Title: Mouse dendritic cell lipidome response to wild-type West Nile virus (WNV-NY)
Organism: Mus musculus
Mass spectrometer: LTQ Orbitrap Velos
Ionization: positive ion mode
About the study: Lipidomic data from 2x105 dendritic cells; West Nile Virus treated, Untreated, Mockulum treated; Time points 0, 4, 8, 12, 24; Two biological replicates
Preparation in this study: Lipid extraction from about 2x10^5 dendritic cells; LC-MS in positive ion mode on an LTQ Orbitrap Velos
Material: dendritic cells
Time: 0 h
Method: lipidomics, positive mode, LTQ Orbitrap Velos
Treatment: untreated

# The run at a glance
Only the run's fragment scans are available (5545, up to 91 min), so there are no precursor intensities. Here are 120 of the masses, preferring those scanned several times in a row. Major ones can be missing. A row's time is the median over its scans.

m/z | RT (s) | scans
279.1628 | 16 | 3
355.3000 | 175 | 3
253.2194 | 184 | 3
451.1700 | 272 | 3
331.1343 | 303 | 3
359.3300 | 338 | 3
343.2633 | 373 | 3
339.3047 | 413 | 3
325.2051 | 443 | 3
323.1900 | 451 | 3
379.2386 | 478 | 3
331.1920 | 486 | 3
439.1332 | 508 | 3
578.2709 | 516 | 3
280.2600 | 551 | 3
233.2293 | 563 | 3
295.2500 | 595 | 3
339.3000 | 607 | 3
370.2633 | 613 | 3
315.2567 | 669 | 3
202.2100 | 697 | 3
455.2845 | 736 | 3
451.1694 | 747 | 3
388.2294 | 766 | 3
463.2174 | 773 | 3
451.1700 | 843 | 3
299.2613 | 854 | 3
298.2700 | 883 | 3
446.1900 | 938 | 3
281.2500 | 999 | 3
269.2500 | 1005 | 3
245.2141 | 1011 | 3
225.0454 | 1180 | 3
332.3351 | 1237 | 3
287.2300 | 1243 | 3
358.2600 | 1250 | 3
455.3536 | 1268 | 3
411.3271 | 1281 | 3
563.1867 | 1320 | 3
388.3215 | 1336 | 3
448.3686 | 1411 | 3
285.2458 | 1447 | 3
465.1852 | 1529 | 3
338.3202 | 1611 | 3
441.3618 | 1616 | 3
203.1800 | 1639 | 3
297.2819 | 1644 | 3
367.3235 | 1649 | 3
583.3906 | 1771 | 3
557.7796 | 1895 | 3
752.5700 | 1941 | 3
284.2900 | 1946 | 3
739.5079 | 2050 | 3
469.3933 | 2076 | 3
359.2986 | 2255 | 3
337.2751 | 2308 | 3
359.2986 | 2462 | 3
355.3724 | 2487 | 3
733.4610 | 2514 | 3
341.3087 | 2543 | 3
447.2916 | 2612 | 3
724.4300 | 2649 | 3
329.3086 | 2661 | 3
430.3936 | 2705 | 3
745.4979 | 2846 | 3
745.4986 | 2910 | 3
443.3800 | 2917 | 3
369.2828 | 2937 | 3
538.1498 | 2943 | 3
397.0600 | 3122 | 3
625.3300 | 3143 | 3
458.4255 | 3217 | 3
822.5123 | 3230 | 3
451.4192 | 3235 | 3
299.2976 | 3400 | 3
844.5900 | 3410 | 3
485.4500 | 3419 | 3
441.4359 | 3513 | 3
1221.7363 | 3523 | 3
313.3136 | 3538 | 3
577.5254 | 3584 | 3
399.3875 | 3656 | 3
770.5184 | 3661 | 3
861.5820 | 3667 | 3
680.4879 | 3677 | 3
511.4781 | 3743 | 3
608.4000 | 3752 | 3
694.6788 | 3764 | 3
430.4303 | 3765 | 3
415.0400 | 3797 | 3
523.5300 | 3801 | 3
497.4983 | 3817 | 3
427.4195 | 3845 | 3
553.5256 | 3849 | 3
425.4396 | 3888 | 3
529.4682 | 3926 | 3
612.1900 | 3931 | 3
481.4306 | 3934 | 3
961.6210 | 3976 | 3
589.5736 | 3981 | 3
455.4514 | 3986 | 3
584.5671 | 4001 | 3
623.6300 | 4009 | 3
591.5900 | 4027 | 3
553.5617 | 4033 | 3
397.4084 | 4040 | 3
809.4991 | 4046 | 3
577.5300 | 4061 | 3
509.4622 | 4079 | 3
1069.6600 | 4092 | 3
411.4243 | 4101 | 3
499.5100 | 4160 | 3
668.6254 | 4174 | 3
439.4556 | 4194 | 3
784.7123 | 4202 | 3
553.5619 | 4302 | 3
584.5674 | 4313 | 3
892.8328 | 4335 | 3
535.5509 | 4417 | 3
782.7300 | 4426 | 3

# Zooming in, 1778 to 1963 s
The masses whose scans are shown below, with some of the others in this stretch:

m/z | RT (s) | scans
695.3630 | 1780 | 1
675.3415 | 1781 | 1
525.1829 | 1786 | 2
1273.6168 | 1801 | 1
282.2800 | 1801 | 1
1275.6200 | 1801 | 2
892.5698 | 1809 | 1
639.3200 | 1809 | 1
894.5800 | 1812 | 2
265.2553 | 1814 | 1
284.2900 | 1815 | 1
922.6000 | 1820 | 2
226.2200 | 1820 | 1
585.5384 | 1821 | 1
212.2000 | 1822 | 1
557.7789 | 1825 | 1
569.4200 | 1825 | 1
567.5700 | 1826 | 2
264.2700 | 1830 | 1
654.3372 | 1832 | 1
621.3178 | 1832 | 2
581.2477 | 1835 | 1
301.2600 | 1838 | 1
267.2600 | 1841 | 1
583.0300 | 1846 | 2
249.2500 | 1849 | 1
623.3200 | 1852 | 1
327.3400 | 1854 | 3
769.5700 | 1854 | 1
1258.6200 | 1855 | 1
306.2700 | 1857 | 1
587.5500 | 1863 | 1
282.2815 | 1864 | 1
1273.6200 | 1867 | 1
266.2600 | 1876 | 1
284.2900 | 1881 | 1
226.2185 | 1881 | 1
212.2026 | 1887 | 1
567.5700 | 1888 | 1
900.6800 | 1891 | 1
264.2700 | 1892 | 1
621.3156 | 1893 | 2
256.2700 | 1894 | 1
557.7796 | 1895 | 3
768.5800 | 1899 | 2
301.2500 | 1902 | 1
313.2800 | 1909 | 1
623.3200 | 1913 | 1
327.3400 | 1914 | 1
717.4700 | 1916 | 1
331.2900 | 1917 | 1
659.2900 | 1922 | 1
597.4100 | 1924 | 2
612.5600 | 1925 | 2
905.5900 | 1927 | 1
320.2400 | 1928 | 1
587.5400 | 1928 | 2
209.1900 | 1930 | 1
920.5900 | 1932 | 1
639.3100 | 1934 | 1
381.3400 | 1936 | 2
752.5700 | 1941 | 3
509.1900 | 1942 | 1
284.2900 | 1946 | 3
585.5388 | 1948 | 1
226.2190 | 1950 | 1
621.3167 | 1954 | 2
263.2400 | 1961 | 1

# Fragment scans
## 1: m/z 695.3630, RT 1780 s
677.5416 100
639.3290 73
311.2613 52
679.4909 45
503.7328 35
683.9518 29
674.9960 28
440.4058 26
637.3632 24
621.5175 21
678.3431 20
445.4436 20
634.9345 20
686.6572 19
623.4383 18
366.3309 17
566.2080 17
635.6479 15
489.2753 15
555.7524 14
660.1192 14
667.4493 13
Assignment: Tentative composition C35H57N2O8P2+. Another ion of the same compound would help confirm this.

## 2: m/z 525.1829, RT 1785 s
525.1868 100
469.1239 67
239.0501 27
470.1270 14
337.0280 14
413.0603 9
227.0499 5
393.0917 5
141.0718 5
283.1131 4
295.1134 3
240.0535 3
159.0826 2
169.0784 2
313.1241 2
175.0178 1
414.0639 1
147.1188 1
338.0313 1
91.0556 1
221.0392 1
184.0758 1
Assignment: Likely formula C25H34O8P2 ([M+H]+, ion C25H35O8P2+). Confidence 0.75.
Annotated peaks: m/z 141.0718 C11H9+; m/z 337.0280 C11H15O8P2+; m/z 413.0603 C17H19O8P2+; m/z 469.1239 C21H27O8P2+ loss of C4H8; m/z 525.1868 precursor
Chance of each structure for C25H34O8P2 [M+H]+: CC(C)(C)c1ccc(OP2(=O)OCC3(CO2)COP(=O)(Oc2ccc(C(C)(C)C)cc2)OC3)cc1 (in silico) 12%; CC(C)(C)c1ccccc1OP1(=O)OCC2(CO1)COP(=O)(Oc1ccccc1C(C)(C)C)OC2 (in silico) 5%; none of these 83%

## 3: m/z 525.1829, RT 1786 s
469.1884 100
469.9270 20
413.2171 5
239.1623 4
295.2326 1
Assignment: Tentative composition C25H35O8P2+. A better scan would help confirm this.

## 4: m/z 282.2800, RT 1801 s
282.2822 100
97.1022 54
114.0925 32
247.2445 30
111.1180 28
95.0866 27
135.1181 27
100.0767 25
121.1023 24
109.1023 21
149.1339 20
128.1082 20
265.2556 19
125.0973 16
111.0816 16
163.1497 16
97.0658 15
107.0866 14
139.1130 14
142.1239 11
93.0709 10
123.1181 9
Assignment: A weak lead: FA 18:1 amide, C18H35NO, [M+H]+. Confidence 0.53.
Annotated peaks: m/z 93.0709 C7H9+; m/z 95.0866 C7H11+; m/z 97.0658 C6H9O+; m/z 97.1022 C7H13+; m/z 100.0767 C5H10NO+; m/z 107.0866 C8H11+; m/z 109.1023 C8H13+; m/z 111.0816 C7H11O+; m/z 111.1180 C8H15+; m/z 114.0925 C6H12NO+; m/z 121.1023 C9H13+; m/z 123.1181 C9H15+; m/z 125.0973 C8H13O+; m/z 128.1082 C7H14NO+; m/z 135.1181 C10H15+; m/z 139.1130 C9H15O+; m/z 142.1239 C8H16NO+; m/z 149.1339 C11H17+; m/z 247.2445 C18H31+ loss of H2O + NH3; m/z 265.2556 C18H33O+ loss of NH3; m/z 282.2822 precursor

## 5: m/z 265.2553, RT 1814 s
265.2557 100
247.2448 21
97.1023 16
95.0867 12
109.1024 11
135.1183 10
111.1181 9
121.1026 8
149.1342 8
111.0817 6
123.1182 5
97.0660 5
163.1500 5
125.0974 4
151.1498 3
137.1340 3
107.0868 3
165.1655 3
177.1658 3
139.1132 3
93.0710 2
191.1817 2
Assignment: Tentative composition C18H33O+. Confidence 0.80.
Annotated peaks: m/z 93.0710 C7H9+; m/z 95.0867 C7H11+; m/z 97.0660 C6H9O+; m/z 97.1023 C7H13+; m/z 107.0868 C8H11+; m/z 109.1024 C8H13+; m/z 111.0817 C7H11O+; m/z 111.1181 C8H15+; m/z 121.1026 C9H13+; m/z 123.1182 C9H15+; m/z 125.0974 C8H13O+; m/z 135.1183 C10H15+; m/z 137.1340 C10H17+; m/z 139.1132 C9H15O+; m/z 149.1342 C11H17+; m/z 151.1498 C11H19+; m/z 163.1500 C12H19+; m/z 165.1655 C12H21+; m/z 177.1658 C13H21+ loss of C5H12O; m/z 191.1817 C14H23+ loss of C4H10O; m/z 247.2448 C18H31+ loss of H2O; m/z 265.2557 precursor

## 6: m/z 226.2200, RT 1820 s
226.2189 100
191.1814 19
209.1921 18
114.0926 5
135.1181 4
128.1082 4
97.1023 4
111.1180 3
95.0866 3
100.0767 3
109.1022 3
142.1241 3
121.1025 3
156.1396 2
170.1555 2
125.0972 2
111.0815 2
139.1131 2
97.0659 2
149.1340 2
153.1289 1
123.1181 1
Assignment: A weak lead: FA 14:1 amide, C14H27NO, [M+H]+. Confidence 0.56.
Annotated peaks: m/z 95.0866 C7H11+; m/z 97.0659 C6H9O+; m/z 97.1023 C7H13+; m/z 100.0767 C5H10NO+; m/z 109.1022 C8H13+; m/z 111.0815 C7H11O+; m/z 111.1180 C8H15+; m/z 114.0926 C6H12NO+; m/z 121.1025 C9H13+; m/z 123.1181 C9H15+; m/z 125.0972 C8H13O+; m/z 128.1082 C7H14NO+ loss of C7H14; m/z 139.1131 C9H15O+ loss of C5H13N; m/z 142.1241 C8H16NO+ loss of C6H12; m/z 149.1340 C11H17+; m/z 153.1289 C10H17O+ loss of C4H11N; m/z 156.1396 C9H18NO+ loss of C5H10; m/z 170.1555 C10H20NO+ loss of C4H8; m/z 191.1814 C14H23+ loss of H2O + NH3; m/z 209.1921 C14H25O+ loss of NH3; m/z 226.2189 precursor

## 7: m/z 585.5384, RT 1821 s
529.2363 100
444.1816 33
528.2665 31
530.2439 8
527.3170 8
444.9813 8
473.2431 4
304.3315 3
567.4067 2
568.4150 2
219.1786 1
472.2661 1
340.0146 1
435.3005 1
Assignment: Tentative composition C36H70N2NaO2+. Another ion of the same compound would help confirm this. Much of the strong signal is not assigned to this ion.

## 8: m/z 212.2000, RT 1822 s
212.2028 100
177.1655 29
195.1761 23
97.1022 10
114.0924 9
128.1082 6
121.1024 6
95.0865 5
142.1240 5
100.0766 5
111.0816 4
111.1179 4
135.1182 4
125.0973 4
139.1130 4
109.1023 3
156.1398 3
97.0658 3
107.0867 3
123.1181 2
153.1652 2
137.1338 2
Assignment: Likely formula C13H25NO ([M+H]+, ion C13H26NO+). Confidence 0.86.
Annotated peaks: m/z 95.0865 C7H11+; m/z 97.0658 C6H9O+; m/z 97.1022 C7H13+; m/z 100.0766 C5H10NO+; m/z 107.0867 C8H11+; m/z 109.1023 C8H13+; m/z 111.0816 C7H11O+; m/z 111.1179 C8H15+; m/z 114.0924 C6H12NO+ loss of C7H14; m/z 123.1181 C9H15+ loss of C4H11NO; m/z 125.0973 C8H13O+ loss of C5H13N; m/z 128.1082 C7H14NO+ loss of C6H12; m/z 135.1182 C10H15+; m/z 137.1338 C10H17+ loss of C3H9NO; m/z 139.1130 C9H15O+ loss of C4H11N; m/z 142.1240 C8H16NO+ loss of C5H10; m/z 153.1652 C11H21+ loss of C2H5NO; m/z 156.1398 C9H18NO+ loss of C4H8; m/z 177.1655 C13H21+ loss of H2O + NH3; m/z 195.1761 C13H23O+ loss of NH3; m/z 212.2028 precursor

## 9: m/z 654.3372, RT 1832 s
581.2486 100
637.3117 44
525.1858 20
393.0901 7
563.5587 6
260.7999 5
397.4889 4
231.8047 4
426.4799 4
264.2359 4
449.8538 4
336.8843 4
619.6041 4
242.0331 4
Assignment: Tentative composition C33H54NO8P2+. Confidence 0.58.
Annotated peaks: m/z 264.2359 C17H30NO+; m/z 393.0901 C15H23O8P2+; m/z 525.1858 C25H35O8P2+; m/z 581.2486 C29H43O8P2+ loss of C4H11N; m/z 637.3117 C33H51O8P2+ loss of NH3
Chance of each structure for C33H50O8P2 [M+NH4]+: CC(C)(C)c1ccc(OP2(=O)OCC3(CO2)COP(=O)(Oc2ccc(C(C)(C)C)cc2C(C)(C)C)OC3)c(C(C)(C)C)c1 17%; none of these 83%

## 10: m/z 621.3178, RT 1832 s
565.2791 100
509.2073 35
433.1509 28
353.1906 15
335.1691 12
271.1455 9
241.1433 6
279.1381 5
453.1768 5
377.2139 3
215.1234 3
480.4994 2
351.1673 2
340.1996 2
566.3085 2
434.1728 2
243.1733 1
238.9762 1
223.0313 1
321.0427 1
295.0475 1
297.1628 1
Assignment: The ion is C33H51O7P2+. A better scan would help confirm this.

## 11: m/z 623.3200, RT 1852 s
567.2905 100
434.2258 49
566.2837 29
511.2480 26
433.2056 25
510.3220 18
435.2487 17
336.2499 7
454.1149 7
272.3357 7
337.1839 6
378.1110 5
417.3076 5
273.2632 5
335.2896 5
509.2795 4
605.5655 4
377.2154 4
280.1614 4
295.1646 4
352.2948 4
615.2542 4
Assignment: Tentative composition C33H51O7P2+. What was isolated is the M+2 isotope of that ion.

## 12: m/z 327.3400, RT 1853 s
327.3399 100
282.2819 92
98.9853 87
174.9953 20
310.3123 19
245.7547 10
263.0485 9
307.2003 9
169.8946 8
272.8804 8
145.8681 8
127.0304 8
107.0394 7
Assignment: Tentative composition C20H43N2O+. A better scan would help confirm this.

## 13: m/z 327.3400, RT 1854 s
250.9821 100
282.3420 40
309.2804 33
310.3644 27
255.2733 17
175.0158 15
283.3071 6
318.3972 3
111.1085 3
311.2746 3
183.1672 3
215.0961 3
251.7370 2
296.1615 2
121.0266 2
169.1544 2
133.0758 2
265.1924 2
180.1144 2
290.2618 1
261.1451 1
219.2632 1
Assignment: Tentative composition C20H43N2O+. A better scan would help confirm this. Much of the strong signal is not assigned to this ion.

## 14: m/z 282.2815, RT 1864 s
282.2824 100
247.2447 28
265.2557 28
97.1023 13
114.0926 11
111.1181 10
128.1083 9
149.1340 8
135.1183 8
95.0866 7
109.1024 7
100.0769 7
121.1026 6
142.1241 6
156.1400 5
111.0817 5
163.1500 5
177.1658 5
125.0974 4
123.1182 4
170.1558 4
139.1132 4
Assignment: A weak lead: FA 18:1 amide, C18H35NO, [M+H]+. Confidence 0.56.
Annotated peaks: m/z 95.0866 C7H11+; m/z 97.1023 C7H13+; m/z 100.0769 C5H10NO+; m/z 109.1024 C8H13+; m/z 111.0817 C7H11O+; m/z 111.1181 C8H15+; m/z 114.0926 C6H12NO+; m/z 121.1026 C9H13+; m/z 123.1182 C9H15+; m/z 125.0974 C8H13O+; m/z 128.1083 C7H14NO+; m/z 135.1183 C10H15+; m/z 139.1132 C9H15O+; m/z 142.1241 C8H16NO+; m/z 149.1340 C11H17+; m/z 156.1400 C9H18NO+; m/z 170.1558 C10H20NO+; m/z 247.2447 C18H31+ loss of H2O + NH3; m/z 265.2557 C18H33O+ loss of NH3; m/z 282.2824 precursor

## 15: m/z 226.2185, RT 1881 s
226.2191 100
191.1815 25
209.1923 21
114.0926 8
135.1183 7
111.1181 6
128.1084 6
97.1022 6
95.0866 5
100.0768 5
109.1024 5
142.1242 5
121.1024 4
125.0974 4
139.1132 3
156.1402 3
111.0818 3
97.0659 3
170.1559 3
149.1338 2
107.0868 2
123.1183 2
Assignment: A weak lead: FA 14:1 amide, C14H27NO, [M+H]+. Confidence 0.56.
Annotated peaks: m/z 95.0866 C7H11+; m/z 97.0659 C6H9O+; m/z 97.1022 C7H13+; m/z 100.0768 C5H10NO+; m/z 107.0868 C8H11+; m/z 109.1024 C8H13+; m/z 111.0818 C7H11O+; m/z 111.1181 C8H15+; m/z 114.0926 C6H12NO+; m/z 121.1024 C9H13+; m/z 123.1183 C9H15+; m/z 125.0974 C8H13O+; m/z 128.1084 C7H14NO+ loss of C7H14; m/z 139.1132 C9H15O+ loss of C5H13N; m/z 142.1242 C8H16NO+ loss of C6H12; m/z 149.1338 C11H17+; m/z 156.1402 C9H18NO+ loss of C5H10; m/z 170.1559 C10H20NO+ loss of C4H8; m/z 191.1815 C14H23+ loss of H2O + NH3; m/z 209.1923 C14H25O+ loss of NH3; m/z 226.2191 precursor

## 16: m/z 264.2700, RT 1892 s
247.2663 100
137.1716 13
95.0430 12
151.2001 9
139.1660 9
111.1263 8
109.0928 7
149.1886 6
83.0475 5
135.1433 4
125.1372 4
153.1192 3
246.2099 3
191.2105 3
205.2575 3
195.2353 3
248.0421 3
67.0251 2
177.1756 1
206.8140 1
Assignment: Tentative composition C18H34N+. Another ion of the same compound would help confirm this. Much of the strong signal is not assigned to this ion.

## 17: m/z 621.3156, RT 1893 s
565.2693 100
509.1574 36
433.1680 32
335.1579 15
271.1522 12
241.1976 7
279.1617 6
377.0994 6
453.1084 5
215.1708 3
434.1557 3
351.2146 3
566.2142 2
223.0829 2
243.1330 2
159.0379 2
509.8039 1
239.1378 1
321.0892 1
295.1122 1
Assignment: The ion is C33H51O7P2+. A better scan would help confirm this. Much of the strong signal is not assigned to this ion.

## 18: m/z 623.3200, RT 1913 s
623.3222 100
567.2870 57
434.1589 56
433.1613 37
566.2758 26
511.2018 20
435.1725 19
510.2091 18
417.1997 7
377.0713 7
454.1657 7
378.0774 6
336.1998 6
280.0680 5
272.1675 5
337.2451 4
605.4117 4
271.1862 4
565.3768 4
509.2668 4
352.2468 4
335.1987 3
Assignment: Tentative composition C33H51O7P2+. What was isolated is the M+2 isotope of that ion. Confidence 0.63.

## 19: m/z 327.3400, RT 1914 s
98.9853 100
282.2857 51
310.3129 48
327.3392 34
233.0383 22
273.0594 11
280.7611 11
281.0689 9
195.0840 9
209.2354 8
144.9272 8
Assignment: Tentative composition C20H43N2O+. A better scan would help confirm this.

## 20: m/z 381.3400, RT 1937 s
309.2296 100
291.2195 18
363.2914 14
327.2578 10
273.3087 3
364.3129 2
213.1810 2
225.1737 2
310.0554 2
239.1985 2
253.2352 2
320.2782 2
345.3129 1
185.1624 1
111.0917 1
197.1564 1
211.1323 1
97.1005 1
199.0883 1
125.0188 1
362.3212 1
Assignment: The ion is C24H45O3+. A better scan would help confirm this. Much of the strong signal is not assigned to this ion.

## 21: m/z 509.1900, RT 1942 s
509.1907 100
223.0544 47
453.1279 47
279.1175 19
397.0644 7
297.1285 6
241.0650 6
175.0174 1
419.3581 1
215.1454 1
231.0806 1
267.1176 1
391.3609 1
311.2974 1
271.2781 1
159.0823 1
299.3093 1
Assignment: Reads as metal adduct ion. Confidence 0.66.

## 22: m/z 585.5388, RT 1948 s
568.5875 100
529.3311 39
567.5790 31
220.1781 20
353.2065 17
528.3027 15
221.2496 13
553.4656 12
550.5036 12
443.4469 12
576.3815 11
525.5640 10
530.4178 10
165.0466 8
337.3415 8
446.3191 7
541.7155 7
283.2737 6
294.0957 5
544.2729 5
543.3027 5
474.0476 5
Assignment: Tentative composition C36H70N2NaO2+. Another ion of the same compound would help confirm this. Much of the strong signal is not assigned to this ion.

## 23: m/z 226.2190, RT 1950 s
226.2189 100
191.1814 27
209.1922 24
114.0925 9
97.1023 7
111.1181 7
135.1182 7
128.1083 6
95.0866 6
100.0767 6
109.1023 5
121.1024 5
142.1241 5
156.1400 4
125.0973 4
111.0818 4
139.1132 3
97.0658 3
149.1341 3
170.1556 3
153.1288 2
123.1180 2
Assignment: A weak lead: FA 14:1 amide, C14H27NO, [M+H]+. Confidence 0.56.
Annotated peaks: m/z 95.0866 C7H11+; m/z 97.0658 C6H9O+; m/z 97.1023 C7H13+; m/z 100.0767 C5H10NO+; m/z 109.1023 C8H13+; m/z 111.0818 C7H11O+; m/z 111.1181 C8H15+; m/z 114.0925 C6H12NO+; m/z 121.1024 C9H13+; m/z 123.1180 C9H15+; m/z 125.0973 C8H13O+; m/z 128.1083 C7H14NO+ loss of C7H14; m/z 139.1132 C9H15O+ loss of C5H13N; m/z 142.1241 C8H16NO+ loss of C6H12; m/z 149.1341 C11H17+; m/z 153.1288 C10H17O+ loss of C4H11N; m/z 156.1400 C9H18NO+ loss of C5H10; m/z 170.1556 C10H20NO+ loss of C4H8; m/z 191.1814 C14H23+ loss of H2O + NH3; m/z 209.1922 C14H25O+ loss of NH3; m/z 226.2189 precursor

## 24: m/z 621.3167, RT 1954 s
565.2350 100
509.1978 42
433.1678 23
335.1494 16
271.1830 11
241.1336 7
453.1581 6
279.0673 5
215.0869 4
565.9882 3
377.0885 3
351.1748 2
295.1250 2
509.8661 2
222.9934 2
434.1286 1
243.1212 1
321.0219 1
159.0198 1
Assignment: The ion is C33H51O7P2+. A better scan would help confirm this. Much of the strong signal is not assigned to this ion.

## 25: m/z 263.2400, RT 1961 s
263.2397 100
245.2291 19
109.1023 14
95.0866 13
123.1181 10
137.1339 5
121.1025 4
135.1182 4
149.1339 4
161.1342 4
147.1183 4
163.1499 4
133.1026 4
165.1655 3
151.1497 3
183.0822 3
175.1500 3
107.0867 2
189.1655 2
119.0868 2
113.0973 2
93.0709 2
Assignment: Likely formula C18H32O2 ([M+H-H2O]+, ion C18H31O+). Confidence 0.82. Class: Fatty Acyls.
Annotated peaks: m/z 93.0709 C7H9+; m/z 95.0866 C7H11+; m/z 107.0867 C8H11+; m/z 109.1023 C8H13+; m/z 113.0973 C7H13O+; m/z 119.0868 C9H11+; m/z 121.1025 C9H13+; m/z 123.1181 C9H15+; m/z 133.1026 C10H13+; m/z 135.1182 C10H15+; m/z 137.1339 C10H17+; m/z 147.1183 C11H15+; m/z 149.1339 C11H17+; m/z 151.1497 C11H19+; m/z 161.1342 C12H17+; m/z 163.1499 C12H19+; m/z 165.1655 C12H21+ loss of C6H10O; m/z 175.1500 C13H19+ loss of C5H12O; m/z 189.1655 C14H21+ loss of C4H10O; m/z 245.2291 C18H29+ loss of H2O; m/z 263.2397 precursor

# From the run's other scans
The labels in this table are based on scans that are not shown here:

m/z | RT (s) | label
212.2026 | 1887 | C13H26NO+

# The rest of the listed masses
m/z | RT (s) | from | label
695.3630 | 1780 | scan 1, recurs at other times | tentatively C35H57N2O8P2+ (perhaps background, or a peak's tail)
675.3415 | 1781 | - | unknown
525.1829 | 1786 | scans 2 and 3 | probably C25H34O8P2 [M+H]+
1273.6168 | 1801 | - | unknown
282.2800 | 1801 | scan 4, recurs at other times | tentatively FA 18:1 amide, C18H35NO [M+H]+, usually a lab contaminant (perhaps background, or a peak's tail)
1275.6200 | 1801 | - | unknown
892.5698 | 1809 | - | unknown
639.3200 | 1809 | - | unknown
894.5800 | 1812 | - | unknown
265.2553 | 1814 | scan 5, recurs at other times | tentatively C18H33O+ (perhaps background, or a peak's tail)
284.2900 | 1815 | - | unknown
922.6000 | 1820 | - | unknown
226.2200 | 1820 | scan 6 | tentatively FA 14:1 amide, C14H27NO [M+H]+
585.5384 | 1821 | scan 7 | tentatively C36H70N2NaO2+ (the spectrum may be mixed)
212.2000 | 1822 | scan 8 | probably C13H25NO [M+H]+
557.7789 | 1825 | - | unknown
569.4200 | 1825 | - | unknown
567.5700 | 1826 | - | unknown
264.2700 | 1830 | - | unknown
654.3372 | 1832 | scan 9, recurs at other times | tentatively C33H54NO8P2+ (perhaps background, or a peak's tail)
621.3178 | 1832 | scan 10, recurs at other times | probably C33H51O7P2+ (perhaps background, or a peak's tail)
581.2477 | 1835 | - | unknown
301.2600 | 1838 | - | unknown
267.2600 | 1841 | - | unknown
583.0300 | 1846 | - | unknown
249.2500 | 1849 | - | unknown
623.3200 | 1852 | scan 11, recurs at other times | perhaps an isotope peak of C33H51O7P2+ (perhaps background, or a peak's tail)
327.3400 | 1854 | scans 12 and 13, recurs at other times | tentatively C20H43N2O+ (perhaps background, or a peak's tail)
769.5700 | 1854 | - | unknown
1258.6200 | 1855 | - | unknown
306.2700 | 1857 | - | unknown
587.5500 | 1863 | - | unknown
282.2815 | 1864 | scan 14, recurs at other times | tentatively FA 18:1 amide, C18H35NO [M+H]+, usually a lab contaminant (perhaps background, or a peak's tail)
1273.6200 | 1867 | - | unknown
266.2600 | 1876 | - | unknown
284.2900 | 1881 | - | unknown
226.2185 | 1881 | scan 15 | tentatively FA 14:1 amide, C14H27NO [M+H]+
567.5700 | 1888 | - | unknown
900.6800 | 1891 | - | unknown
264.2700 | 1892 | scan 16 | tentatively C18H34N+ (the spectrum may be mixed)
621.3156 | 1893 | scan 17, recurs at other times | probably C33H51O7P2+ (the spectrum may be mixed) (perhaps background, or a peak's tail)
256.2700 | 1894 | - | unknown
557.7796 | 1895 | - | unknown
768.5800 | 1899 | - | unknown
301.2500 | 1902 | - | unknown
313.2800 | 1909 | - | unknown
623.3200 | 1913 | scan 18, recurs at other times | perhaps an isotope peak of C33H51O7P2+ (perhaps background, or a peak's tail)
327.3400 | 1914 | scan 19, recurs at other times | tentatively C20H43N2O+ (perhaps background, or a peak's tail)
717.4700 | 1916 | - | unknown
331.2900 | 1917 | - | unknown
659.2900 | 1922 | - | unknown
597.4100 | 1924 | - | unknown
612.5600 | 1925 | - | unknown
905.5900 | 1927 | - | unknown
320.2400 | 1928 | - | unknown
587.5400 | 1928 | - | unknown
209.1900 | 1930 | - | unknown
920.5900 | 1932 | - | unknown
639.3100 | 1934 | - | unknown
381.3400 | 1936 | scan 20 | probably C24H45O3+ (the spectrum may be mixed)
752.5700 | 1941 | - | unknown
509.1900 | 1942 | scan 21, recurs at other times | probably a metal adduct ion (perhaps background, or a peak's tail)
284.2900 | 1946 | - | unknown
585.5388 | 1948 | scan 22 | tentatively C36H70N2NaO2+ (the spectrum may be mixed)
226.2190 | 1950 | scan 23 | tentatively FA 14:1 amide, C14H27NO [M+H]+
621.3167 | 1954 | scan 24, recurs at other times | probably C33H51O7P2+ (the spectrum may be mixed) (perhaps background, or a peak's tail)
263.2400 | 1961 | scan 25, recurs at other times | probably C18H32O2 [M+H-H2O]+ (perhaps background, or a peak's tail)